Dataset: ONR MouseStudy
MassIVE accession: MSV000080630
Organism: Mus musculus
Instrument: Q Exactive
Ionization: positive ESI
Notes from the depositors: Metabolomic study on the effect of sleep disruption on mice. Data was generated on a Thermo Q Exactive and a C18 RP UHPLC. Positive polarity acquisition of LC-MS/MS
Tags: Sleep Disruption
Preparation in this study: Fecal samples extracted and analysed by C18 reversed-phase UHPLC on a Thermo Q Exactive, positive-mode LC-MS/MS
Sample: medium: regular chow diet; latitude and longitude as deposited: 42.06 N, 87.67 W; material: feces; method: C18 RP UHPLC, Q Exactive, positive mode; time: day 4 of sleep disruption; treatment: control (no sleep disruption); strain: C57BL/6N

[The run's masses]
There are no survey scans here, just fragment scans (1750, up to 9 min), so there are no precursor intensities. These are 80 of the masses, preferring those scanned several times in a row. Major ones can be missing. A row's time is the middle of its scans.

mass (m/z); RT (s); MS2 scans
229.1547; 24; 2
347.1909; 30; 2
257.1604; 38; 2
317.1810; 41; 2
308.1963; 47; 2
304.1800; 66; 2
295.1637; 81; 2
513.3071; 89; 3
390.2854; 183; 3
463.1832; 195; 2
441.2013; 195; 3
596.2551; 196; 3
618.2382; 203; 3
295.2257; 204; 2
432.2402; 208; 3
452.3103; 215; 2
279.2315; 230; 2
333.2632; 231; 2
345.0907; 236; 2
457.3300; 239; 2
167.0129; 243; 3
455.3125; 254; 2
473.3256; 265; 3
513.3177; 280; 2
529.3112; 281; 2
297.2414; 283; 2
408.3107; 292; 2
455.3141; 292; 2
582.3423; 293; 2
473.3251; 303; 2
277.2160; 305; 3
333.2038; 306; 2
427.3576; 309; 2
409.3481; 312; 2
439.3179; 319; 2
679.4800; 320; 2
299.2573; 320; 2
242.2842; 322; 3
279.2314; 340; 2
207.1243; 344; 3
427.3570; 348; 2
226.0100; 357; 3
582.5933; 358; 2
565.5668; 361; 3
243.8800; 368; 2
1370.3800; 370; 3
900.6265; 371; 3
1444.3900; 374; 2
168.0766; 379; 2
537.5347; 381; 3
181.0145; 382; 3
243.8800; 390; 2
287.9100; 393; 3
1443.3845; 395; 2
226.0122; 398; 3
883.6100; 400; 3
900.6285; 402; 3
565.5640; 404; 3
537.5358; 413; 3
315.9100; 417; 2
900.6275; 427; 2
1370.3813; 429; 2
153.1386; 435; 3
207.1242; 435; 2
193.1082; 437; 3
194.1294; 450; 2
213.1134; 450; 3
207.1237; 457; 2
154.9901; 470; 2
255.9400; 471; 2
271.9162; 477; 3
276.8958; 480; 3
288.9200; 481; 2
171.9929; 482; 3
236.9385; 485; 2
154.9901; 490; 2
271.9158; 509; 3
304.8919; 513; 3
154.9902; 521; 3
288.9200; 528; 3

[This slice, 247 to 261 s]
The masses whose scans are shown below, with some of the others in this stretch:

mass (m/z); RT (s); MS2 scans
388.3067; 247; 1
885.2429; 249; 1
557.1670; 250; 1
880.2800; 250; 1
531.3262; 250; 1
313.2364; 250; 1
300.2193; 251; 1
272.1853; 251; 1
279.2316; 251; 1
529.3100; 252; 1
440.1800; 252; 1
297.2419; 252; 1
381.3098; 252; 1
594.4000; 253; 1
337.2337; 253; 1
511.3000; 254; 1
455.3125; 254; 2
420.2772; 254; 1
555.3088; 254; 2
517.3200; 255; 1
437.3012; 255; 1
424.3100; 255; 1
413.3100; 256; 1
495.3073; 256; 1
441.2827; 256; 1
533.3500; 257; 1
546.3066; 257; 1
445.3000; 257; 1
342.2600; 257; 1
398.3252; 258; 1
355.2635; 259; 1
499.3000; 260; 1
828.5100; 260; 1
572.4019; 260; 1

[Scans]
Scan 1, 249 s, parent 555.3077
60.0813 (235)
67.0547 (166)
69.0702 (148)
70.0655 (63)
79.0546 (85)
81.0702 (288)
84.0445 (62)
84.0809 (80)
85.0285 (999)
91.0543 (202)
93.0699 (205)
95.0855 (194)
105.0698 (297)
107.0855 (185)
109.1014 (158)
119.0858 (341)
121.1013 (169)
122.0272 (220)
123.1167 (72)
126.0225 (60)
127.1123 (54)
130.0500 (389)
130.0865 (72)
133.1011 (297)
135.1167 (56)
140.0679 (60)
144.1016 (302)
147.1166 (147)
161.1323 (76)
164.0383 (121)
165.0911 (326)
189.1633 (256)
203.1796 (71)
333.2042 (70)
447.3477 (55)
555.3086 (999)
By mass alone: 161.1323 C12H17+, 147.1166 C11H15+, 135.1167 C10H15+, 133.1011 C10H13+, 130.0865 C6H12NO2+, 130.0500 C5H8NO3+, 127.1123 C8H15O+, 123.1167 C9H15+, 121.1013 C9H13+, 119.0858 C9H11+, 109.1014 C8H13+, 107.0855 C8H11+, 105.0698 C8H9+, 95.0855 C7H11+, 93.0699 C7H9+, 91.0543 C7H7+, 85.0285 C4H5O2+, 84.0809 C5H10N+, 84.0445 C4H6NO+, 81.0702 C6H9+, 79.0546 C6H7+, 70.0655 C4H8N+, 69.0702 C5H9+, 67.0547 C5H7+, 60.0813 C3H10N+. No confident formula. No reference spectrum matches.

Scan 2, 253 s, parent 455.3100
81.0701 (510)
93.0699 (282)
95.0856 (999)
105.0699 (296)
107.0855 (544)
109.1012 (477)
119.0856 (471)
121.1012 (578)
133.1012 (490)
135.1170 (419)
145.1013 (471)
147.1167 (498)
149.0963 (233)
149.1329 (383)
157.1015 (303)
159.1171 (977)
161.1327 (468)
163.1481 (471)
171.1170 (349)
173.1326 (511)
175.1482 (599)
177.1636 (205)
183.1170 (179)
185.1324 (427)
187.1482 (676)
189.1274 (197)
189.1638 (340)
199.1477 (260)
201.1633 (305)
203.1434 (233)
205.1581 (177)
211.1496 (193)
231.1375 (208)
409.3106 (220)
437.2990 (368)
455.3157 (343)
Losses from the precursor: H2O to 437.2990. By mass alone: 173.1326 C13H17+, 171.1170 C13H15+, 163.1481 C12H19+, 161.1327 C12H17+, 159.1171 C12H15+, 157.1015 C12H13+, 149.1329 C11H17+, 147.1167 C11H15+, 145.1013 C11H13+, 135.1170 C10H15+, 133.1012 C10H13+, 121.1012 C9H13+, 119.0856 C9H11+, 109.1012 C8H13+, 107.0855 C8H11+, 105.0699 C8H9+, 95.0856 C7H11+, 93.0699 C7H9+, 81.0701 C6H9+. Tentative formulas, best first: C24H43N2O6+, score 0.50. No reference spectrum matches.

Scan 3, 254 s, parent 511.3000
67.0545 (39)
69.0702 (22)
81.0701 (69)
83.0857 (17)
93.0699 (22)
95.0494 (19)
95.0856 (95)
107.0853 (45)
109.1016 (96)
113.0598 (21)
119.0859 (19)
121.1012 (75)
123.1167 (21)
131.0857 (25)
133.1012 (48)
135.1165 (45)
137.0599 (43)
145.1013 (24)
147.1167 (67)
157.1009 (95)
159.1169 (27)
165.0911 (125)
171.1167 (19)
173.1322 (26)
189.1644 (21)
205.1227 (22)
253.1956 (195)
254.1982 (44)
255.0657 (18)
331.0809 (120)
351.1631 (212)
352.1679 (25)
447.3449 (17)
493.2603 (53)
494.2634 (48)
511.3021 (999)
By mass alone: 173.1322 C13H17+, 171.1167 C13H15+, 159.1169 C12H15+, 157.1009 C12H13+, 147.1167 C11H15+, 145.1013 C11H13+, 135.1165 C10H15+, 133.1012 C10H13+, 131.0857 C10H11+, 123.1167 C9H15+, 121.1012 C9H13+, 119.0859 C9H11+, 109.1016 C8H13+, 107.0853 C8H11+, 95.0856 C7H11+, 95.0494 C6H7O+, 93.0699 C7H9+, 83.0857 C6H11+, 81.0701 C6H9+, 69.0702 C5H9+, 67.0545 C5H7+. No confident formula. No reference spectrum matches.

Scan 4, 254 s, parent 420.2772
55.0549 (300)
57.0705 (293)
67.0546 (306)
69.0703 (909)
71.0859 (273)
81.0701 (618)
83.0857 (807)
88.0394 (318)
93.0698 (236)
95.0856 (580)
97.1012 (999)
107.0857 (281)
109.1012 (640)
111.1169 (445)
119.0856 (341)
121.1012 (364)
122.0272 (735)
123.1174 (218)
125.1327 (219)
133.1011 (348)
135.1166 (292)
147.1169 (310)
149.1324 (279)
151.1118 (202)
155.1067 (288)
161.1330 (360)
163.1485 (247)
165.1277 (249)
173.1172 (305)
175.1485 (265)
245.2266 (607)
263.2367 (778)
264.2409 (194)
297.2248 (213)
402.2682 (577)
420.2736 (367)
Ion C21H42NO5S+, likely [M+H]+ of C21H41NO5S; structure open. Estimated probability 0.98.
Peak assignments:
  55.0549: C4H7+
  57.0705: C4H9+
  67.0546: C5H7+
  69.0703: C5H9+
  71.0859: C5H11+
  81.0701: C6H9+
  83.0857: C6H11+
  88.0394: C3H6NO2+
  93.0698: C7H9+
  95.0856: C7H11+
  97.1012: C7H13+
  107.0857: C8H11+
  109.1012: C8H13+
  111.1169: C8H15+
  119.0856: C9H11+
  121.1012: C9H13+
  122.0272: C3H8NO2S+
  123.1174: C9H15+
  125.1327: C9H17+
  133.1011: C10H13+
  135.1166: C10H15+
  147.1169: C11H15+
  149.1324: C11H17+
  151.1118: C10H15O+
  155.1067: C9H15O2+
  161.1330: C12H17+
  163.1485: C12H19+
  165.1277: C11H17O+
  173.1172: C9H17O3+
  175.1485: C13H19+
  245.2266: C18H29+
  263.2367: C18H31O+
  297.2248: C18H33OS+
  402.2682: C21H40NO4S+ (H2O lost)
  420.2736: precursor

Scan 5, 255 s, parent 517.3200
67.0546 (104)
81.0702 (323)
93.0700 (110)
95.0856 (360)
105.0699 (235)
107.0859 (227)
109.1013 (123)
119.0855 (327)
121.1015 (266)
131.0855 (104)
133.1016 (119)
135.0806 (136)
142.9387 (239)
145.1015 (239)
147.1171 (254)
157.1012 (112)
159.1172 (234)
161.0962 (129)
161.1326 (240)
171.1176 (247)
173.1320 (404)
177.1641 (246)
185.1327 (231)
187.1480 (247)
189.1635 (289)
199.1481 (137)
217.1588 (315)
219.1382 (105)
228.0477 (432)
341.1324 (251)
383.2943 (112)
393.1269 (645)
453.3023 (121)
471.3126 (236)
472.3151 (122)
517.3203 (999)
Losses from the precursor: CH2O2 + H2O to 453.3023. By mass alone: 173.1320 C13H17+, 171.1176 C13H15+, 161.1326 C12H17+, 159.1172 C12H15+, 157.1012 C12H13+, 147.1171 C11H15+, 145.1015 C11H13+, 133.1016 C10H13+, 131.0855 C10H11+, 121.1015 C9H13+, 119.0855 C9H11+, 109.1013 C8H13+, 107.0859 C8H11+, 105.0699 C8H9+, 95.0856 C7H11+, 93.0700 C7H9+, 81.0702 C6H9+, 67.0546 C5H7+. No confident formula. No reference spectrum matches.

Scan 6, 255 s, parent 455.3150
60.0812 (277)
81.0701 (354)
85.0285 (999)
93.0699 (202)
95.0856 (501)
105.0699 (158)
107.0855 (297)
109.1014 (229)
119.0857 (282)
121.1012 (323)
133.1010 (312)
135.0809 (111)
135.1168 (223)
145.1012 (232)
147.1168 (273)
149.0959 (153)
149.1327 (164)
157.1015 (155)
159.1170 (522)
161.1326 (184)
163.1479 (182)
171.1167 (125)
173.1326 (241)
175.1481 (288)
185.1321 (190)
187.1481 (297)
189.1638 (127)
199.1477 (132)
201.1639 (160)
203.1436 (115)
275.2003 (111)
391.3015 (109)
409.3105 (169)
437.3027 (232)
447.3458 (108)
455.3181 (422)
Ion formula C29H43O4+; adduct and structure open. Estimated probability 0.96.
Peak assignments:
  81.0701: C6H9+
  85.0285: C4H5O2+
  93.0699: C7H9+
  95.0856: C7H11+
  105.0699: C8H9+
  107.0855: C8H11+
  109.1014: C8H13+
  119.0857: C9H11+
  121.1012: C9H13+
  133.1010: C10H13+
  135.0809: C9H11O+
  135.1168: C10H15+
  145.1012: C11H13+
  147.1168: C11H15+
  149.0959: C10H13O+
  149.1327: C11H17+
  157.1015: C12H13+
  159.1170: C12H15+
  161.1326: C12H17+
  163.1479: C12H19+
  171.1167: C13H15+
  173.1326: C13H17+
  175.1481: C13H19+
  185.1321: C14H17+
  187.1481: C14H19+
  189.1638: C14H21+
  199.1477: C15H19+
  201.1639: C15H21+
  203.1436: C14H19O+
  275.2003: C18H27O2+
  391.3015: C28H39O+ (CH2O2 + H2O lost)
  409.3105: C28H41O2+ (CH2O2 lost)
  437.3027: C29H41O3+ (H2O lost)
  455.3181: precursor

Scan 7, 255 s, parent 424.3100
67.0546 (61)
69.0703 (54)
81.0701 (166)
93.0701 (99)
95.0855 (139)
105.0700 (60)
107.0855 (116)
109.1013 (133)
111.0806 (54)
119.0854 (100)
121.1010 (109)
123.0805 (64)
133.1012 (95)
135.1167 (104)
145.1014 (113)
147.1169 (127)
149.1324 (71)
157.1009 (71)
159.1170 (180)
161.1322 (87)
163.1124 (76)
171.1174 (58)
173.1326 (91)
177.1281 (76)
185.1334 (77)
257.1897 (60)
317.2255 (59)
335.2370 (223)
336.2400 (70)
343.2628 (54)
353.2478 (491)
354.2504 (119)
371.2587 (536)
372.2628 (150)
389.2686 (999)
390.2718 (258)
By mass alone: 173.1326 C13H17+, 171.1174 C13H15+, 163.1124 C11H15O+, 161.1322 C12H17+, 159.1170 C12H15+, 157.1009 C12H13+, 149.1324 C11H17+, 147.1169 C11H15+, 145.1014 C11H13+, 135.1167 C10H15+, 133.1012 C10H13+, 121.1010 C9H13+, 119.0854 C9H11+, 109.1013 C8H13+, 107.0855 C8H11+, 105.0700 C8H9+, 95.0855 C7H11+, 93.0701 C7H9+, 81.0701 C6H9+, 69.0703 C5H9+, 67.0546 C5H7+. No confident formula. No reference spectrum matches.

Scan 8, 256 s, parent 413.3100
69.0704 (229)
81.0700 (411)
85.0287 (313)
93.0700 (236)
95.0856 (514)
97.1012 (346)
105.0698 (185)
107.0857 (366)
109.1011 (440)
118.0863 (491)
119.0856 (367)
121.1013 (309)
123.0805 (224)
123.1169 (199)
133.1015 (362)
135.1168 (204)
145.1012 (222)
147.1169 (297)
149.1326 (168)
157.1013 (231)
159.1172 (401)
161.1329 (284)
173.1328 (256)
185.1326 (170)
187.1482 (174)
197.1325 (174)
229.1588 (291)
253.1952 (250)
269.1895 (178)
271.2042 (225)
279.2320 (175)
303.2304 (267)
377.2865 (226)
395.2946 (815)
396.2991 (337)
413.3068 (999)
By mass alone: 173.1328 C13H17+, 161.1329 C12H17+, 159.1172 C12H15+, 157.1013 C12H13+, 149.1326 C11H17+, 147.1169 C11H15+, 145.1012 C11H13+, 135.1168 C10H15+, 133.1015 C10H13+, 123.1169 C9H15+, 121.1013 C9H13+, 119.0856 C9H11+, 118.0863 C5H12NO2+, 109.1011 C8H13+, 107.0857 C8H11+, 105.0698 C8H9+, 97.1012 C7H13+, 95.0856 C7H11+, 93.0700 C7H9+, 85.0287 C4H5O2+, 81.0700 C6H9+, 69.0704 C5H9+. No confident formula. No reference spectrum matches.

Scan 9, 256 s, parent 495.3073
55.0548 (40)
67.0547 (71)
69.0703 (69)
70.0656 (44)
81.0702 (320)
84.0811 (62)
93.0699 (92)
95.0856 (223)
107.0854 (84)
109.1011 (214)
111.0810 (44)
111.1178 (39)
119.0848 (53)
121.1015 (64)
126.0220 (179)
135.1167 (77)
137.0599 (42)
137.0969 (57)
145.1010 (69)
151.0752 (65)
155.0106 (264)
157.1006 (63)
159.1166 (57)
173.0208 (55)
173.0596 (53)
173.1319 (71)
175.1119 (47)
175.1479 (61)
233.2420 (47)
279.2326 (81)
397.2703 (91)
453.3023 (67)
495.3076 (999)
By mass alone: 173.1319 C13H17+, 159.1166 C12H15+, 157.1006 C12H13+, 145.1010 C11H13+, 137.0969 C9H13O+, 135.1167 C10H15+, 121.1015 C9H13+, 119.0848 C9H11+, 111.1178 C8H15+, 111.0810 C7H11O+, 109.1011 C8H13+, 107.0854 C8H11+, 95.0856 C7H11+, 93.0699 C7H9+, 84.0811 C5H10N+, 81.0702 C6H9+, 70.0656 C4H8N+, 69.0703 C5H9+, 67.0547 C5H7+, 55.0548 C4H7+. No confident formula. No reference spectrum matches.

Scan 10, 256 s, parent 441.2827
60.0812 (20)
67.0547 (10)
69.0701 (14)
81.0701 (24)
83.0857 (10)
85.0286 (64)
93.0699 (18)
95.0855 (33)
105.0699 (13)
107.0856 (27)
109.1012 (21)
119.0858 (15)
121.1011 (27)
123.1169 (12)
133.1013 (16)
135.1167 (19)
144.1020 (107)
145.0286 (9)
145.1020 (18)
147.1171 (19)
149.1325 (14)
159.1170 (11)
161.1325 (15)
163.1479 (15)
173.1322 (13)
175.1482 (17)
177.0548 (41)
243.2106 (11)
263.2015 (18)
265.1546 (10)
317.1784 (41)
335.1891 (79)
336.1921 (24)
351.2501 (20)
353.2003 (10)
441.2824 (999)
By mass alone: 173.1322 C13H17+, 163.1479 C12H19+, 161.1325 C12H17+, 159.1170 C12H15+, 149.1325 C11H17+, 147.1171 C11H15+, 145.1020 C11H13+, 135.1167 C10H15+, 133.1013 C10H13+, 123.1169 C9H15+, 121.1011 C9H13+, 119.0858 C9H11+, 109.1012 C8H13+, 107.0856 C8H11+, 105.0699 C8H9+, 95.0855 C7H11+, 93.0699 C7H9+, 85.0286 C4H5O2+, 83.0857 C6H11+, 81.0701 C6H9+, 69.0701 C5H9+, 67.0547 C5H7+, 60.0812 C3H10N+. No confident formula. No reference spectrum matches.

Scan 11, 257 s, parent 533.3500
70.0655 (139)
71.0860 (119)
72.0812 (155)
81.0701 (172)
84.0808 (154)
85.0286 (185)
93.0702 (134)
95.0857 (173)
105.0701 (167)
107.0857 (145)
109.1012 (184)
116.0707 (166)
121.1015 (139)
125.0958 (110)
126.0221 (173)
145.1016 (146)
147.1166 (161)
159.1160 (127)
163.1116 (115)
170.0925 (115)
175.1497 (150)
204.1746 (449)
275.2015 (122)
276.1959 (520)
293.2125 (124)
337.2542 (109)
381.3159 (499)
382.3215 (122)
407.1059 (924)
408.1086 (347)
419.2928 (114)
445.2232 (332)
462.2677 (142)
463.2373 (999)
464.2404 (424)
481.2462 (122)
By mass alone: 147.1166 C11H15+, 145.1016 C11H13+, 121.1015 C9H13+, 116.0707 C5H10NO2+, 109.1012 C8H13+, 107.0857 C8H11+, 105.0701 C8H9+, 95.0857 C7H11+, 93.0702 C7H9+, 85.0286 C4H5O2+, 84.0808 C5H10N+, 81.0701 C6H9+, 72.0812 C4H10N+, 71.0860 C5H11+, 70.0655 C4H8N+. No confident formula. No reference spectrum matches.

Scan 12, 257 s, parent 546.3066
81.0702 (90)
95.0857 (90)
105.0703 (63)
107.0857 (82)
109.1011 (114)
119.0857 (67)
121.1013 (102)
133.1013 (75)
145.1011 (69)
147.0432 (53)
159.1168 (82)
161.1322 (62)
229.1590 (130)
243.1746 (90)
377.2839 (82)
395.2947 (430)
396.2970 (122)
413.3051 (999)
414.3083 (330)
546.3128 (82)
Tentative composition C27H48NO8S+.

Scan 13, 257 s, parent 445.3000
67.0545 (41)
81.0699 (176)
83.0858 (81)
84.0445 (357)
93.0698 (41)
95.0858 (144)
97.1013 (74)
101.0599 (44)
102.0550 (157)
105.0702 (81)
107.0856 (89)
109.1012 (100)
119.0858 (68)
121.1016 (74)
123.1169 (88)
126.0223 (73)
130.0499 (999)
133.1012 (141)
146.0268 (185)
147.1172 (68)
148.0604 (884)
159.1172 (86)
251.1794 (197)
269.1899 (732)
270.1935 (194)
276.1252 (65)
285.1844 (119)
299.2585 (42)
By mass alone: 159.1172 C12H15+, 147.1172 C11H15+, 133.1012 C10H13+, 130.0499 C5H8NO3+, 123.1169 C9H15+, 121.1016 C9H13+, 119.0858 C9H11+, 109.1012 C8H13+, 107.0856 C8H11+, 105.0702 C8H9+, 102.0550 C4H8NO2+, 97.1013 C7H13+, 95.0858 C7H11+, 84.0445 C4H6NO+, 83.0858 C6H11+, 81.0699 C6H9+. No confident formula. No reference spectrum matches.

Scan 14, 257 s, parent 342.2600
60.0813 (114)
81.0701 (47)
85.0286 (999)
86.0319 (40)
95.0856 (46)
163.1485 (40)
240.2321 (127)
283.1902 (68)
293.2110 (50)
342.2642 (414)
By mass alone: 85.0286 C4H5O2+, 60.0813 C3H10N+. No confident formula. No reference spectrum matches.

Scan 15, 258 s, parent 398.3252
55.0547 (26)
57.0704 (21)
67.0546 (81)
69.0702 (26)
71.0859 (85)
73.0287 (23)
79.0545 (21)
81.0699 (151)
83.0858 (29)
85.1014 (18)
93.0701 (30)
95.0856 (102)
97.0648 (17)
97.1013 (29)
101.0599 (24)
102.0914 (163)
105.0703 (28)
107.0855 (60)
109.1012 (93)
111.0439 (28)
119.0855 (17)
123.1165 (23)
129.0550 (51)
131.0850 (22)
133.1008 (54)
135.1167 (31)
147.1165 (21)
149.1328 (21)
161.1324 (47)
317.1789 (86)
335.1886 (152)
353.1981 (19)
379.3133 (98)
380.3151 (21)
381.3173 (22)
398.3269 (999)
Tentative composition C23H44NO4+. This scan alone may not settle the call. Estimated probability 0.72.
Peak assignments:
  55.0547: C4H7+
  57.0704: C4H9+
  67.0546: C5H7+
  69.0702: C5H9+
  71.0859: C5H11+
  73.0287: C3H5O2+
  79.0545: C6H7+
  81.0699: C6H9+
  83.0858: C6H11+
  85.1014: C6H13+
  93.0701: C7H9+
  95.0856: C7H11+
  97.0648: C6H9O+
  97.1013: C7H13+
  101.0599: C5H9O2+
  102.0914: C5H12NO+
  105.0703: C8H9+
  107.0855: C8H11+
  109.1012: C8H13+
  111.0439: C6H7O2+
  119.0855: C9H11+
  123.1165: C9H15+
  129.0550: C6H9O3+
  131.0850: C10H11+
  133.1008: C10H13+
  135.1167: C10H15+
  147.1165: C11H15+
  149.1328: C11H17+
  161.1324: C12H17+
  398.3269: precursor

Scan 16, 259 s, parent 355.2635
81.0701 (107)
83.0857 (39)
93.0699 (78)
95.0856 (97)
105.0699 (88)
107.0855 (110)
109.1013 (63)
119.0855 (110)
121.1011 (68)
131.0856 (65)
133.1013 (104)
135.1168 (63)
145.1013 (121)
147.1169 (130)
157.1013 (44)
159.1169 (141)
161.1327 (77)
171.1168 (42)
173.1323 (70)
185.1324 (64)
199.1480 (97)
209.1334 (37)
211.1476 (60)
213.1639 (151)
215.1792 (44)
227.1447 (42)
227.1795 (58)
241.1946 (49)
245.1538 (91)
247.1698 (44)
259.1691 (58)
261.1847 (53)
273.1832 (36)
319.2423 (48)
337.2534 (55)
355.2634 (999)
Ion formula C24H35O2+; adduct and structure open. Estimated probability 1.00. Class: Steroids and steroid derivatives.
Peak assignments:
  81.0701: C6H9+
  83.0857: C6H11+
  93.0699: C7H9+
  95.0856: C7H11+
  105.0699: C8H9+
  107.0855: C8H11+
  109.1013: C8H13+
  119.0855: C9H11+
  121.1011: C9H13+
  131.0856: C10H11+
  133.1013: C10H13+
  135.1168: C10H15+
  145.1013: C11H13+
  147.1169: C11H15+
  157.1013: C12H13+
  159.1169: C12H15+
  161.1327: C12H17+
  171.1168: C13H15+
  173.1323: C13H17+
  185.1324: C14H17+
  199.1480: C15H19+
  209.1334: C16H17+
  211.1476: C16H19+
  213.1639: C16H21+
  215.1792: C16H23+
  227.1795: C17H23+
  241.1946: C18H25+
  245.1538: C16H21O2+
  247.1698: C16H23O2+
  259.1691: C17H23O2+ (C7H12 lost)
  261.1847: C17H25O2+ (C7H10 lost)
  319.2423: C24H31+ (2 H2O lost)
  337.2534: C24H33O+ (H2O lost)
  355.2634: precursor

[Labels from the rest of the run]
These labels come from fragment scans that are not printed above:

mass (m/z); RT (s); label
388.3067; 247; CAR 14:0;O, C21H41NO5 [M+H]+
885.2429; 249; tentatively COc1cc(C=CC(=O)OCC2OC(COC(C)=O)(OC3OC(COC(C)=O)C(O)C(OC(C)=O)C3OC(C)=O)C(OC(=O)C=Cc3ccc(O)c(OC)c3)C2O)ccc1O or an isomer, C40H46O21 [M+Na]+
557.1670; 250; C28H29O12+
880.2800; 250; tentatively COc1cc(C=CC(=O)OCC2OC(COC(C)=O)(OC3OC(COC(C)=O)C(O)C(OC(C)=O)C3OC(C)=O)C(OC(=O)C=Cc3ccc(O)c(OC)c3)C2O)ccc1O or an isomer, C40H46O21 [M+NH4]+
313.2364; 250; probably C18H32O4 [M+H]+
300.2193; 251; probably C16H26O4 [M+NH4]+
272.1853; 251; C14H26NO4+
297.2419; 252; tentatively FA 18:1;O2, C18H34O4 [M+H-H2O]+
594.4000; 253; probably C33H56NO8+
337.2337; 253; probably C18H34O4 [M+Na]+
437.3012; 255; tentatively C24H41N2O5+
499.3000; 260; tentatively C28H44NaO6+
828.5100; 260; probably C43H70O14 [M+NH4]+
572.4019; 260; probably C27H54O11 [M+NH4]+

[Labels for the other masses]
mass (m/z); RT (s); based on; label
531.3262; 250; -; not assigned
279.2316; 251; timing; probably [M+H-2H2O]+ of the molecule that gives 297.2419 (tentatively FA 18:1;O2)
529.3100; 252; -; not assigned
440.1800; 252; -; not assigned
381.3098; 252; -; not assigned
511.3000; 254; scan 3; not assigned
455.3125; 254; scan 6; C29H43O4+
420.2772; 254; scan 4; probably C21H41NO5S [M+H]+
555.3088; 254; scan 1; not assigned
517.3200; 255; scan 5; not assigned
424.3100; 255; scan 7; not assigned
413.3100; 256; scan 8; not assigned
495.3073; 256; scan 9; not assigned
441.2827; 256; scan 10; not assigned
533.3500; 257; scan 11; not assigned
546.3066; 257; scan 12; tentatively C27H48NO8S+
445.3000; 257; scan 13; not assigned
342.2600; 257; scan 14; not assigned
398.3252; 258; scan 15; tentatively C23H44NO4+
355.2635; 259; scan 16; C24H35O2+

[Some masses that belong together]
- At 252 s, 2 masses probably come from one molecule, tentatively FA 18:1;O2 (C18H34O4): 297.2419 [M+H-H2O]+ and 279.2316 [M+H-2H2O]+.